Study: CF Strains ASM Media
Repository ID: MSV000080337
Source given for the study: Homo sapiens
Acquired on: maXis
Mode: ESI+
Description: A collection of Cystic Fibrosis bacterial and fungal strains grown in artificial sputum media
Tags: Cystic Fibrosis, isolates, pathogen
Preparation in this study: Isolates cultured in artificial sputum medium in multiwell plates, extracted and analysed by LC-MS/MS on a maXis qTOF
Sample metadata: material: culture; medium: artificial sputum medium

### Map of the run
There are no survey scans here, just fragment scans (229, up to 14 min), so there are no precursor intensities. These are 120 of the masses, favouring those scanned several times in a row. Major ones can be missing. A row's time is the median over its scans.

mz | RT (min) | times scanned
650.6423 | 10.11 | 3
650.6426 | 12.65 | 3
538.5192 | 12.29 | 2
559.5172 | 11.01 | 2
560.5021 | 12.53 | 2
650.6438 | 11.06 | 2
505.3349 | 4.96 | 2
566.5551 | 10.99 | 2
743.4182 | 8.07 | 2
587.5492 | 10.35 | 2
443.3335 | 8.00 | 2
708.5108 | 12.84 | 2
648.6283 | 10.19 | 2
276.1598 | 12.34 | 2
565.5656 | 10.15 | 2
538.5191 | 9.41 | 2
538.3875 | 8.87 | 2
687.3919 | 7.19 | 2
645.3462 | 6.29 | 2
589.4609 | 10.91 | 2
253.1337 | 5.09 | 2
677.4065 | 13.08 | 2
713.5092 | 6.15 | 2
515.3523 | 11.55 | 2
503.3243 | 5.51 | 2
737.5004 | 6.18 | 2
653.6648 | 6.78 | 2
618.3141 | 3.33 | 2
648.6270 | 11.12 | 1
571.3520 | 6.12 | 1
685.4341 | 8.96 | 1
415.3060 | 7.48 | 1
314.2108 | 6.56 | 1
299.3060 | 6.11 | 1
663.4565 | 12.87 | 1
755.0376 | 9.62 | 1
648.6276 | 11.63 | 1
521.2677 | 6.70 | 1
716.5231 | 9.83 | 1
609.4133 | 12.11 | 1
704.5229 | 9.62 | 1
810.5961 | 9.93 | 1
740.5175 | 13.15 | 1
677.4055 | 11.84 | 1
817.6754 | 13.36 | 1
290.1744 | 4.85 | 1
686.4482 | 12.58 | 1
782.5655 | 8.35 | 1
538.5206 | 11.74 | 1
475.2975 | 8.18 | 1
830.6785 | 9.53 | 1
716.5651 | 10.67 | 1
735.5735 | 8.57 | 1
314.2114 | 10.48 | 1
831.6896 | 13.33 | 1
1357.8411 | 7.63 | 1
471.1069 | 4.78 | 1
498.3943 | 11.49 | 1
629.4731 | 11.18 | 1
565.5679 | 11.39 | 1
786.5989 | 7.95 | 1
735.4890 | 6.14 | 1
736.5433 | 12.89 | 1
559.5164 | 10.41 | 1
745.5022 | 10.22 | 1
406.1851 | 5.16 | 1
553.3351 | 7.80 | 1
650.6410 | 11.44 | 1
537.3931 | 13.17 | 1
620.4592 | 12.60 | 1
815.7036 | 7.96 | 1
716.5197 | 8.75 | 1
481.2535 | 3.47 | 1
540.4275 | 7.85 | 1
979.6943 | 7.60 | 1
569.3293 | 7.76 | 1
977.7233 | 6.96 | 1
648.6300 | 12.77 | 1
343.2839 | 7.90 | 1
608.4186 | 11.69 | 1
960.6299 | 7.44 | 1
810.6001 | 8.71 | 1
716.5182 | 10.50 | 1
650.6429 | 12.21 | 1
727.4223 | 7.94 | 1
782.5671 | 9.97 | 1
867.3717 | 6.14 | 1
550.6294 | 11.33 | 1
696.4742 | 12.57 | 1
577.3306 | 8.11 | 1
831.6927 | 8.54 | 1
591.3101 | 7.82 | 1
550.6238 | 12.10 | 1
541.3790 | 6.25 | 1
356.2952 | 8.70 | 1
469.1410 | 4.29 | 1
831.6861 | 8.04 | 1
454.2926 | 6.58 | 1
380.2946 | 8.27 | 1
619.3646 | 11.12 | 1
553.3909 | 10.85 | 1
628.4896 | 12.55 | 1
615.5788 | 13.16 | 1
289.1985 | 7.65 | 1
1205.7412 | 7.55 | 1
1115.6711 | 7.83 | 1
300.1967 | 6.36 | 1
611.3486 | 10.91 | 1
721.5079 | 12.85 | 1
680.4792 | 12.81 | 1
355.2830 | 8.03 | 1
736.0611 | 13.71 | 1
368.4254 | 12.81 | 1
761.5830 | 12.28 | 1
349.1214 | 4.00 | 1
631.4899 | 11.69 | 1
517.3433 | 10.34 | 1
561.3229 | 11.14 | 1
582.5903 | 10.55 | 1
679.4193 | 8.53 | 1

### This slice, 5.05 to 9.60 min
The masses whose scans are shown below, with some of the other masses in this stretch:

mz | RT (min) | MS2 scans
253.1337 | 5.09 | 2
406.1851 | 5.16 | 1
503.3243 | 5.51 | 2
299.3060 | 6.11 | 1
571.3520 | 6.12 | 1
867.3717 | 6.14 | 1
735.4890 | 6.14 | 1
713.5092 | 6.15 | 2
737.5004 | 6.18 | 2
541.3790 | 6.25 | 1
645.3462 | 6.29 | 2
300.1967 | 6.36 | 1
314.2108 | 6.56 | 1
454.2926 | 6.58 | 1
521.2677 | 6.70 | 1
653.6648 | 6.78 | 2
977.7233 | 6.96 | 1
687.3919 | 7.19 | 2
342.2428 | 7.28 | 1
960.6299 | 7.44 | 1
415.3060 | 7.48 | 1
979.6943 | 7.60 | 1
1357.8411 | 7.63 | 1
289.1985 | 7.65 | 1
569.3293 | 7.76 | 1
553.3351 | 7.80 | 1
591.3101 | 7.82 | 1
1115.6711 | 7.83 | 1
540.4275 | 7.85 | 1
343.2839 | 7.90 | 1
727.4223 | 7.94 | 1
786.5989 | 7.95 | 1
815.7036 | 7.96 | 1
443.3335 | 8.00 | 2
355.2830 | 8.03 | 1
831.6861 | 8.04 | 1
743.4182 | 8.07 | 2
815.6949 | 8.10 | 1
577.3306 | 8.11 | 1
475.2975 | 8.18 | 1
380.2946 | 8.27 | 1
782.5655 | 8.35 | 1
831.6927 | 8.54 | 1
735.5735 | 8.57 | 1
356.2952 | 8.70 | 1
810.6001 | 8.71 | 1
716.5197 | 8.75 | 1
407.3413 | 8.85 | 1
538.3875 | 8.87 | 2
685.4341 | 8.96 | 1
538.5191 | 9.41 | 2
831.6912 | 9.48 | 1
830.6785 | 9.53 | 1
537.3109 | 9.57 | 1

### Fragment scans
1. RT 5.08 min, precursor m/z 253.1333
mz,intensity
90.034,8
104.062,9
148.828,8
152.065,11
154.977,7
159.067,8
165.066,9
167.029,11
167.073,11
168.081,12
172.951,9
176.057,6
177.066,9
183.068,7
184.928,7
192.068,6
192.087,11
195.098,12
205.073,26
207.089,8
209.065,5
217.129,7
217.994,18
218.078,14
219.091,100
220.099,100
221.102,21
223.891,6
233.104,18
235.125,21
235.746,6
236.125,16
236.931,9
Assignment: C16H17N2O+; most likely C16H16N2O as [M+H]+. No structure assigned.
Peak assignments: 219.091: C15H11N2+ | 168.081: C12H10N+ (loss of C4H7NO) | 90.034: C6H4N+

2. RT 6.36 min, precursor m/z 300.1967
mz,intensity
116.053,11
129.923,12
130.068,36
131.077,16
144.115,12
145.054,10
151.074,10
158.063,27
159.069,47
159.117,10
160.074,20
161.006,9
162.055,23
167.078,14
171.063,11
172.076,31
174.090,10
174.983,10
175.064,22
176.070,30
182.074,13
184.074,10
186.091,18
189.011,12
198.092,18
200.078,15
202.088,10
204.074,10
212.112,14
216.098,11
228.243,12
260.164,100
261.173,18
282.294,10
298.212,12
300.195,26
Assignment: The ion is C19H26NO2+.
Possible structures for C19H25NO2 [M+H]+ (probability): 15% 1-hydroxy-3-methyl-2-[(E)-non-2-enyl]quinolin-4-one, CCCCCCC=CCc1c(C)c(=O)c2ccccc2n1O | 85% other
Peak assignments: 300.195: C19H26NO2+ precursor | 260.164: C16H22NO2+ (loss of C3H4) | 198.092: C13H12NO+ | 186.091: C12H12NO+ | 176.070: C10H10NO2+ | 174.090: C11H12NO+ | 172.076: C11H10NO+ | 162.055: C9H8NO2+ | 159.117: C12H15+ | 151.074: C9H11O2+

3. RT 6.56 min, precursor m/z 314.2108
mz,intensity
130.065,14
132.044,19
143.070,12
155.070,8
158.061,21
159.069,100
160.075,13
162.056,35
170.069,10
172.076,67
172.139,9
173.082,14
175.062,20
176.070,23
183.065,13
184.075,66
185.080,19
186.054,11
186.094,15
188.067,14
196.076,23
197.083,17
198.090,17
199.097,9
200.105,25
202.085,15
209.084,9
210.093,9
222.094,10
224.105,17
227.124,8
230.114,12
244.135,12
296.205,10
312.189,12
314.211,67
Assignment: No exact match. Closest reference: a known compound, CCCCCC=CCc1c(C)c(O)c2ccccc2[n+]1[O-] ([M+H]+ 286.1802), shifted by +28.0313 (+C2H4). Ion C20H28NO2+, neutral C20H27NO2. Treat the relationship as a lead only.
Peak assignments: 314.211: C20H28NO2+ precursor | 244.135: C15H18NO2+ (loss of C5H10) | 202.085: C12H12NO2+ | 200.105: C13H14NO+ | 198.090: C13H12NO+ | 186.054: C11H8NO2+ | 184.075: C12H10NO+ | 176.070: C10H10NO2+ | 172.076: C11H10NO+ | 162.056: C9H8NO2+ | 158.061: C10H8NO+ | 132.044: C8H6NO+ | 130.065: C9H8N+

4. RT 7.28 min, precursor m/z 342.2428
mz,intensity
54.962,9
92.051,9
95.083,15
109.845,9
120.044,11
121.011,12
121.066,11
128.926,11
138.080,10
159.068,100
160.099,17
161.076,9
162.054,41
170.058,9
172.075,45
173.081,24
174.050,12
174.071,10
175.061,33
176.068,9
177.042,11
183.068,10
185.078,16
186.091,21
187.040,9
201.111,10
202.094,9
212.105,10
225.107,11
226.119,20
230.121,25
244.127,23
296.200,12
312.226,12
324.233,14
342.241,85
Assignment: The ion is C22H32NO2+.
Peak assignments: 342.241: C22H32NO2+ precursor | 324.233: C22H30NO+ (loss of H2O) | 296.200: C20H26NO+ (loss of C2H6O) | 212.105: C14H14NO+ | 186.091: C12H12NO+ | 172.075: C11H10NO+ | 162.054: C9H8NO2+ | 121.066: C8H9O+ | 120.044: C7H6NO+ | 92.051: C6H6N+

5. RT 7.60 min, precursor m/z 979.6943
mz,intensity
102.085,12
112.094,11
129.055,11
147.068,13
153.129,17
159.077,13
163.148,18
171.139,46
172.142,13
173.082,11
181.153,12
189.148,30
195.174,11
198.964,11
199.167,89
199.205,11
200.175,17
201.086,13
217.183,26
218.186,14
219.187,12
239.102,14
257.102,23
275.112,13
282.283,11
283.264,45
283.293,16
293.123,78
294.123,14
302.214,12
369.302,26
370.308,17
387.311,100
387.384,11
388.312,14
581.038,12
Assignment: Low-mass fragments fit 171.139 C10H19O2+, 163.148 C12H19+.

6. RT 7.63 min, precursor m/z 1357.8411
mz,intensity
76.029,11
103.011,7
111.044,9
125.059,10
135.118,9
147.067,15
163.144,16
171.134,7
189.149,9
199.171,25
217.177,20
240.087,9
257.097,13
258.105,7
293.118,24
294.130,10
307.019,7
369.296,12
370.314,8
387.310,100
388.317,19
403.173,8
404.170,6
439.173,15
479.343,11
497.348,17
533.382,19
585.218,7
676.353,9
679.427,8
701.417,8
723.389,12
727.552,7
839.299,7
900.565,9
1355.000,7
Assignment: Best ion formula, uncertain: C68H125O26+. A better scan would help confirm this.
Possible structures for C34H62O13 [2M+H]+ (probability): 6% CCCCCCCCCC(CC(=O)OC(CCCCCCC)CC(=O)O)OC1OC(C)C(O)C(O)C1OC1OC(C)C(O)C(O)C1O | 4% CCCCCCCCCC(CC(=O)O)OC(=O)CC(CCCCCCC)OC1OC(C)C(O)C(O)C1OC1OC(C)C(O)C(O)C1O | 90% other
Peak assignments: 839.299: C32H55O25+ | 497.348: C28H49O7+ | 439.173: C25H27O7+ | 403.173: C22H27O7+ | 387.310: C22H43O5+ | 293.118: C19H17O3+ | 257.097: C19H13O+ | 199.171: C12H23O2+ | 189.149: C10H21O3+ | 135.118: C10H15+ | 125.059: C7H9O2+ | 111.044: C6H7O2+

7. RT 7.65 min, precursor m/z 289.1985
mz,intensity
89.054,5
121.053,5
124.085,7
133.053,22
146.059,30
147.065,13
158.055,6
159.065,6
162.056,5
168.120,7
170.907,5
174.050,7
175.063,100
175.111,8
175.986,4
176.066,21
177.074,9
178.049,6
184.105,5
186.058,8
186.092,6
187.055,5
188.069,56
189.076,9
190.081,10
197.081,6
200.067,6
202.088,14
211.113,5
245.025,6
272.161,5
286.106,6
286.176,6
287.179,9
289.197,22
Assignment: Best ion formula, uncertain: C18H26NO2+. The selected precursor is its M+1 isotope peak.

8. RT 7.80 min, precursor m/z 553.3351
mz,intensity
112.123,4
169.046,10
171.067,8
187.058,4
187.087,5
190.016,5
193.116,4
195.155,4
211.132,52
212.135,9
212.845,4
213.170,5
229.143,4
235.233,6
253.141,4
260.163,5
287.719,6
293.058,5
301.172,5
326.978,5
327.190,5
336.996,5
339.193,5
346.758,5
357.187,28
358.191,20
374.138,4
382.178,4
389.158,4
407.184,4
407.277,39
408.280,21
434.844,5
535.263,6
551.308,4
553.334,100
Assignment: C28H50NaO9+; most likely C28H50O9 as [M+Na]+. No structure assigned. Class: Fatty Acyls. A better scan would help confirm this.
Possible structures for C28H50O9 [M+Na]+ (probability): 11% CCCCCCC=CCC(CC(=O)OC(CCCCCCC)CC(=O)O)OC1OC(C)C(O)C(O)C1O | 10% CCCCCCCC=CC(CC(=O)O)OC(=O)CC(CCCCCCC)OC1OC(C)C(O)C(O)C1O (in silico) | 79% other
Peak assignments: 553.334: C28H50NaO9+ precursor | 407.277: C22H40NaO5+ | 357.187: C16H30NaO7+ | 229.143: C12H21O4+ | 187.058: C6H12NaO5+

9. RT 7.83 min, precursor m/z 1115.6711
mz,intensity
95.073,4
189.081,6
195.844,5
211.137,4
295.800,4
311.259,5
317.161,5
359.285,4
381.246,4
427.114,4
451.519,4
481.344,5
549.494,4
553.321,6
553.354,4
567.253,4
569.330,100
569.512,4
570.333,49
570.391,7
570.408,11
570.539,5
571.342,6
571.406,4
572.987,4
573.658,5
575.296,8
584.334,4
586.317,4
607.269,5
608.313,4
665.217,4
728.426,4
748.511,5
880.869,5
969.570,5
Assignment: Best ion formula, uncertain: C56H100NaO20+. This ion alone may not settle the call. Some main peaks are unassigned, so the spectrum may be mixed.

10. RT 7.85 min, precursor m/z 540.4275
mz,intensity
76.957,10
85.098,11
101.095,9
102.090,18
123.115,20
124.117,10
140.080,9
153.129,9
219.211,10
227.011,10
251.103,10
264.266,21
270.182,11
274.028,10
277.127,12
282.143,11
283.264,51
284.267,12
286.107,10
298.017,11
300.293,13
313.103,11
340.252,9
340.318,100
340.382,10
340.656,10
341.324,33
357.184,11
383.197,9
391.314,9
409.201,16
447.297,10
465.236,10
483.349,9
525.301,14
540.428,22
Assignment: Best ion formula, uncertain: C31H58NO6+.

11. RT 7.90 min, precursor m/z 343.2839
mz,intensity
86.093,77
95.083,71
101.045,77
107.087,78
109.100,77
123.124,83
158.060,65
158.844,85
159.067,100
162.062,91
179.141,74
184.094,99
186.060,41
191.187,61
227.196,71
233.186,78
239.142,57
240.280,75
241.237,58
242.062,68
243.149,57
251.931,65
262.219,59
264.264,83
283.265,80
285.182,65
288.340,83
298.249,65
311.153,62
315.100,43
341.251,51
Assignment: Best ion formula, uncertain: C20H39O4+. Some main peaks are unassigned, so the spectrum may be mixed.

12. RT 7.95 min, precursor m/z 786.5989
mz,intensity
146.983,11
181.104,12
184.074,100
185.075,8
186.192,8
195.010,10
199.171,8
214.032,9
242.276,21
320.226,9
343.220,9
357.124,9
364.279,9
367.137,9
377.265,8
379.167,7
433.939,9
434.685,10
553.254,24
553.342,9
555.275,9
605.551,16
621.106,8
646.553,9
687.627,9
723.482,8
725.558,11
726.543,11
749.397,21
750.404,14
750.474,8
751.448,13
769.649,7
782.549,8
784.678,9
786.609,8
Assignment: Best ion formula, uncertain: C44H85NO8P+.

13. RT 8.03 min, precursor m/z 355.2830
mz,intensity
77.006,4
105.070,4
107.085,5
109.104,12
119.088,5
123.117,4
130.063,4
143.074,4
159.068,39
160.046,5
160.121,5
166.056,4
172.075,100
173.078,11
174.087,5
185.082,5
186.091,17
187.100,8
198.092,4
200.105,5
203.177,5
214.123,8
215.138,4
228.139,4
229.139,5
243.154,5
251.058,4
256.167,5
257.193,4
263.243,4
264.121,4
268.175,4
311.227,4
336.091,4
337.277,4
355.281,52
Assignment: Best ion formula, uncertain: C21H39O4+. The call may need more than this one scan. Some main peaks are unassigned, so the spectrum may be mixed.

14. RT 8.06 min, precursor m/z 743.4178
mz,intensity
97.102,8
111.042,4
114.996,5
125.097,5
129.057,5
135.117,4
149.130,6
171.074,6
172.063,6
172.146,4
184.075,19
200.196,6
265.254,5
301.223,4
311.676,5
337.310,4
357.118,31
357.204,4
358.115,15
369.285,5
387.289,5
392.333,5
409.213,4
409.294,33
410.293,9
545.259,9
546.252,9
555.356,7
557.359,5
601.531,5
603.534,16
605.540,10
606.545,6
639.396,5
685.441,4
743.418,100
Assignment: Low-mass fragments fit 135.117 C10H15+, 125.097 C8H13O+, 97.102 C7H13+.

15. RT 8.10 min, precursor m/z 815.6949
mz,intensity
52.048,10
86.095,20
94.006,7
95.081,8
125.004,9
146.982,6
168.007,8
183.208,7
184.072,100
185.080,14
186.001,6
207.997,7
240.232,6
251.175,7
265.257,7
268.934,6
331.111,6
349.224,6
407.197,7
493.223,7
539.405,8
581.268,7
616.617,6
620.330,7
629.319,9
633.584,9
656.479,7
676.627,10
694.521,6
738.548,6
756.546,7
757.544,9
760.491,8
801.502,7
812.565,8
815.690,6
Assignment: Tentatively the lipid SM 42:1;O2 (C47H95N2O6P, [M+H]+).
Peak assignments: 349.224: C16H34N2O4P+ | 251.175: C14H23N2O2+ | 240.232: C15H30NO+ | 184.072: C5H15NO4P+

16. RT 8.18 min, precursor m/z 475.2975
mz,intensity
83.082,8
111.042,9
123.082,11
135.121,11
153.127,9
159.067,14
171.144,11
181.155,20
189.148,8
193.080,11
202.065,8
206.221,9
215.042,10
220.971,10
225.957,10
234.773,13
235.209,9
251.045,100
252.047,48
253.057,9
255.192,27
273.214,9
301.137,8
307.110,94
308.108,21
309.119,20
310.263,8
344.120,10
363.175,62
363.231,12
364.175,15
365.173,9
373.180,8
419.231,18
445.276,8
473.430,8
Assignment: Best ion formula, uncertain: C28H44O4P+.

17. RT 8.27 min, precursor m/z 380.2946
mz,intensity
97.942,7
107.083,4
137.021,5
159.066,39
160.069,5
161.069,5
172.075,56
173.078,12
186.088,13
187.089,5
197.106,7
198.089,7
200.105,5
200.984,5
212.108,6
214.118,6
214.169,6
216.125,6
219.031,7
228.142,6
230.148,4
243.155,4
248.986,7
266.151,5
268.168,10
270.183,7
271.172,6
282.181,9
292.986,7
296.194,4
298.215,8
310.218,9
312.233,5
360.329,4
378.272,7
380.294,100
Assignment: Best ion formula, uncertain: C26H38NO+.

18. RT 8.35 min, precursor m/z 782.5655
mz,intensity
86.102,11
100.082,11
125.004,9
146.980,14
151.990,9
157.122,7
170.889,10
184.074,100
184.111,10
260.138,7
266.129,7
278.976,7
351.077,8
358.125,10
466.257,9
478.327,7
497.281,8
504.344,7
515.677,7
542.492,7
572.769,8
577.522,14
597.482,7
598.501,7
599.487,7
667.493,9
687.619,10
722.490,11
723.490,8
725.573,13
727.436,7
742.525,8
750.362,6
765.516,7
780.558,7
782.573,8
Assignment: C44H81NO8P+; most likely C44H80NO8P as [M+H]+. No structure assigned. Class: Glycerophospholipids.
Peak assignments: 782.573: C44H81NO8P+ precursor | 597.482: C32H70O7P+ | 577.522: C37H69O4+ | 542.492: C36H64NO2+ | 504.344: C26H51NO6P+ | 478.327: C24H49NO6P+ | 466.257: C21H41NO8P+ | 184.074: C5H15NO4P+ | 157.122: C9H17O2+

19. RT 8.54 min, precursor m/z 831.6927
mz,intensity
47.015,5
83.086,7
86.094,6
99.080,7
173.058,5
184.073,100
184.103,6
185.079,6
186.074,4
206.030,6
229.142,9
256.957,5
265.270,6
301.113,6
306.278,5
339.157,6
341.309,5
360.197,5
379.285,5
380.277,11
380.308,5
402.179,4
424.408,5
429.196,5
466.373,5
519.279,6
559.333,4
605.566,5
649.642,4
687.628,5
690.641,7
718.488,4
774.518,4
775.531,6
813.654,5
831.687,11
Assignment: C47H96N2O7P+; most likely C47H92NO7P as [M+NH4]+. No structure assigned.
Peak assignments: 831.687: C47H96N2O7P+ precursor | 690.641: C44H84NO4+ | 306.278: C20H36NO+ | 229.142: C12H21O4+ | 184.073: C5H15NO4P+ | 173.058: C4H14O5P+ | 99.080: C6H11O+ | 83.086: C6H11+

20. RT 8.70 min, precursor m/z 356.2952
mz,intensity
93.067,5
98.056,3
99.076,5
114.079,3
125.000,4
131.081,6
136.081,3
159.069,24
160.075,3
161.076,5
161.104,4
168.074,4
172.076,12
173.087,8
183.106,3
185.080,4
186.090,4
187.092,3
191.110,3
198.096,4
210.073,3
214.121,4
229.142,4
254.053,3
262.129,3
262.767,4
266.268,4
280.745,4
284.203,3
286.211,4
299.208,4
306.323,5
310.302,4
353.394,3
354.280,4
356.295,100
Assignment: Best ion formula, uncertain: C24H38NO+.

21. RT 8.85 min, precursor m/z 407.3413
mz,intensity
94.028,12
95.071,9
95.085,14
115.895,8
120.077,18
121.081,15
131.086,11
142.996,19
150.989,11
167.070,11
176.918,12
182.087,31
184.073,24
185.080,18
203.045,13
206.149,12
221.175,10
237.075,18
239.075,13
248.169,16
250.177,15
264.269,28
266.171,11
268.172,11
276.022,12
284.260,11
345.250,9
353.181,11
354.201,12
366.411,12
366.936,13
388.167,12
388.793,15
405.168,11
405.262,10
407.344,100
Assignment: Low-mass fragments fit 142.996 C5H3O5+, 131.086 C10H11+.

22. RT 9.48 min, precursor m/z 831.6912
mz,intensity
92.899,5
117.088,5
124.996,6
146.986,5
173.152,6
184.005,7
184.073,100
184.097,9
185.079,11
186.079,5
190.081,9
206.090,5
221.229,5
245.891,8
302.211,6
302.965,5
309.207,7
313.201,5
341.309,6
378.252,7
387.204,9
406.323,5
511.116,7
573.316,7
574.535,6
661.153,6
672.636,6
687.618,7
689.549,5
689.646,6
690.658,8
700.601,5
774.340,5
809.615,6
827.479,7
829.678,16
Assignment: Best ion formula, uncertain: C47H96N2O7P+. A better scan would help confirm this.
Peak assignments: 700.601: C41H83NO5P+ | 690.658: C41H89NO4P+ | 689.549: C39H78O7P+ | 574.535: C34H73NO3P+ | 302.211: C19H28NO2+ | 184.097: C9H14NO3+ | 184.073: C5H15NO4P+ | 173.152: C10H21O2+ | 146.986: C4H4O4P+

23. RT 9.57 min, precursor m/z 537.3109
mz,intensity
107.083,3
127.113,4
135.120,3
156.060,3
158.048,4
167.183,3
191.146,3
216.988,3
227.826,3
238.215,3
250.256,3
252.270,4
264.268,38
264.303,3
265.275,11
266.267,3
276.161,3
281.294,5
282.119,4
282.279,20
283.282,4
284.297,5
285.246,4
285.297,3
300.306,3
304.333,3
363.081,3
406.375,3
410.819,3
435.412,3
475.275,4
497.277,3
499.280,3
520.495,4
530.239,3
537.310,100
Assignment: Best ion formula, uncertain: C33H42N2NaO3+. This ion alone may not settle the call.
Peak assignments: 537.310: C33H42N2NaO3+ precursor | 276.161: C16H22NO3+ | 252.270: C17H34N+ | 127.113: C8H15O+

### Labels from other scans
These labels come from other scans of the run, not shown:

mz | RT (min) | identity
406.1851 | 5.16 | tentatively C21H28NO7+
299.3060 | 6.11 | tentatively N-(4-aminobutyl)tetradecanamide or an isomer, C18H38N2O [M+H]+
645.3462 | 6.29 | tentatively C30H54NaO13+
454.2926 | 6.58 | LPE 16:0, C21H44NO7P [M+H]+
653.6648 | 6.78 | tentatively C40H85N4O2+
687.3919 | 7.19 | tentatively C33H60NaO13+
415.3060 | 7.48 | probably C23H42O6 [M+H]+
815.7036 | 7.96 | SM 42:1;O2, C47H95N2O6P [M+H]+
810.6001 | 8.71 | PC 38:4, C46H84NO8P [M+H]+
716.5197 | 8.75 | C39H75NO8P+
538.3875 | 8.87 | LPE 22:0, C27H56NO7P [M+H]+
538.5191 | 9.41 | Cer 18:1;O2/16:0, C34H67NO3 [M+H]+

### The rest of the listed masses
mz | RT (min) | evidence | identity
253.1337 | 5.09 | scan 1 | probably C16H16N2O [M+H]+
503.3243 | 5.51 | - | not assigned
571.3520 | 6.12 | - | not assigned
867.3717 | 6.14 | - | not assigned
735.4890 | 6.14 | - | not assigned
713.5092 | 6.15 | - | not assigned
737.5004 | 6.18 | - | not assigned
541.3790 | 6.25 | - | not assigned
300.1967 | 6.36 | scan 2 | C19H26NO2+
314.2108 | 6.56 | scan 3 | probably C20H27NO2 [M+H]+
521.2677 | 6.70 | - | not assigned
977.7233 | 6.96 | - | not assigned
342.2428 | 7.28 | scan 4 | C22H32NO2+
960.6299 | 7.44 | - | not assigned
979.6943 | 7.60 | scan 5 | not assigned
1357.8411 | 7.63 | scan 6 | tentatively C68H125O26+
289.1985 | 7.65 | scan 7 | perhaps an isotope peak of C18H26NO2+
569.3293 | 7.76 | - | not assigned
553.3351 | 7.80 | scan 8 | probably C28H50O9 [M+Na]+
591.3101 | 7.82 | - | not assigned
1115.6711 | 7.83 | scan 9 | tentatively C56H100NaO20+ (the spectrum may be mixed)
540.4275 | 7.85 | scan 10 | tentatively C31H58NO6+
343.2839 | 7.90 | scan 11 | tentatively C20H39O4+ (the spectrum may be mixed)
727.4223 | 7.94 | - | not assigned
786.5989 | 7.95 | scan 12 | tentatively C44H85NO8P+
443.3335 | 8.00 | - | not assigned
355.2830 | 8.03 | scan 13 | tentatively C21H39O4+ (the spectrum may be mixed)
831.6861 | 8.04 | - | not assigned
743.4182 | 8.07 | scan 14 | not assigned
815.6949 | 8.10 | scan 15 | tentatively SM 42:1;O2, C47H95N2O6P [M+H]+
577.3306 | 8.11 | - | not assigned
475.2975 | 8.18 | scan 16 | tentatively C28H44O4P+
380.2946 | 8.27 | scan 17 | tentatively C26H38NO+
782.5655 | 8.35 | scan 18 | probably C44H80NO8P [M+H]+
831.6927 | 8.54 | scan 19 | probably C47H92NO7P [M+NH4]+
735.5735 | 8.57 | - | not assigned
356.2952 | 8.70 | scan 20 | tentatively C24H38NO+
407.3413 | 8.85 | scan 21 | not assigned
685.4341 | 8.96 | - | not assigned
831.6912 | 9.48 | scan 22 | tentatively C47H96N2O7P+
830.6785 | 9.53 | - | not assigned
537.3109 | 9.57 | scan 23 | tentatively C33H42N2NaO3+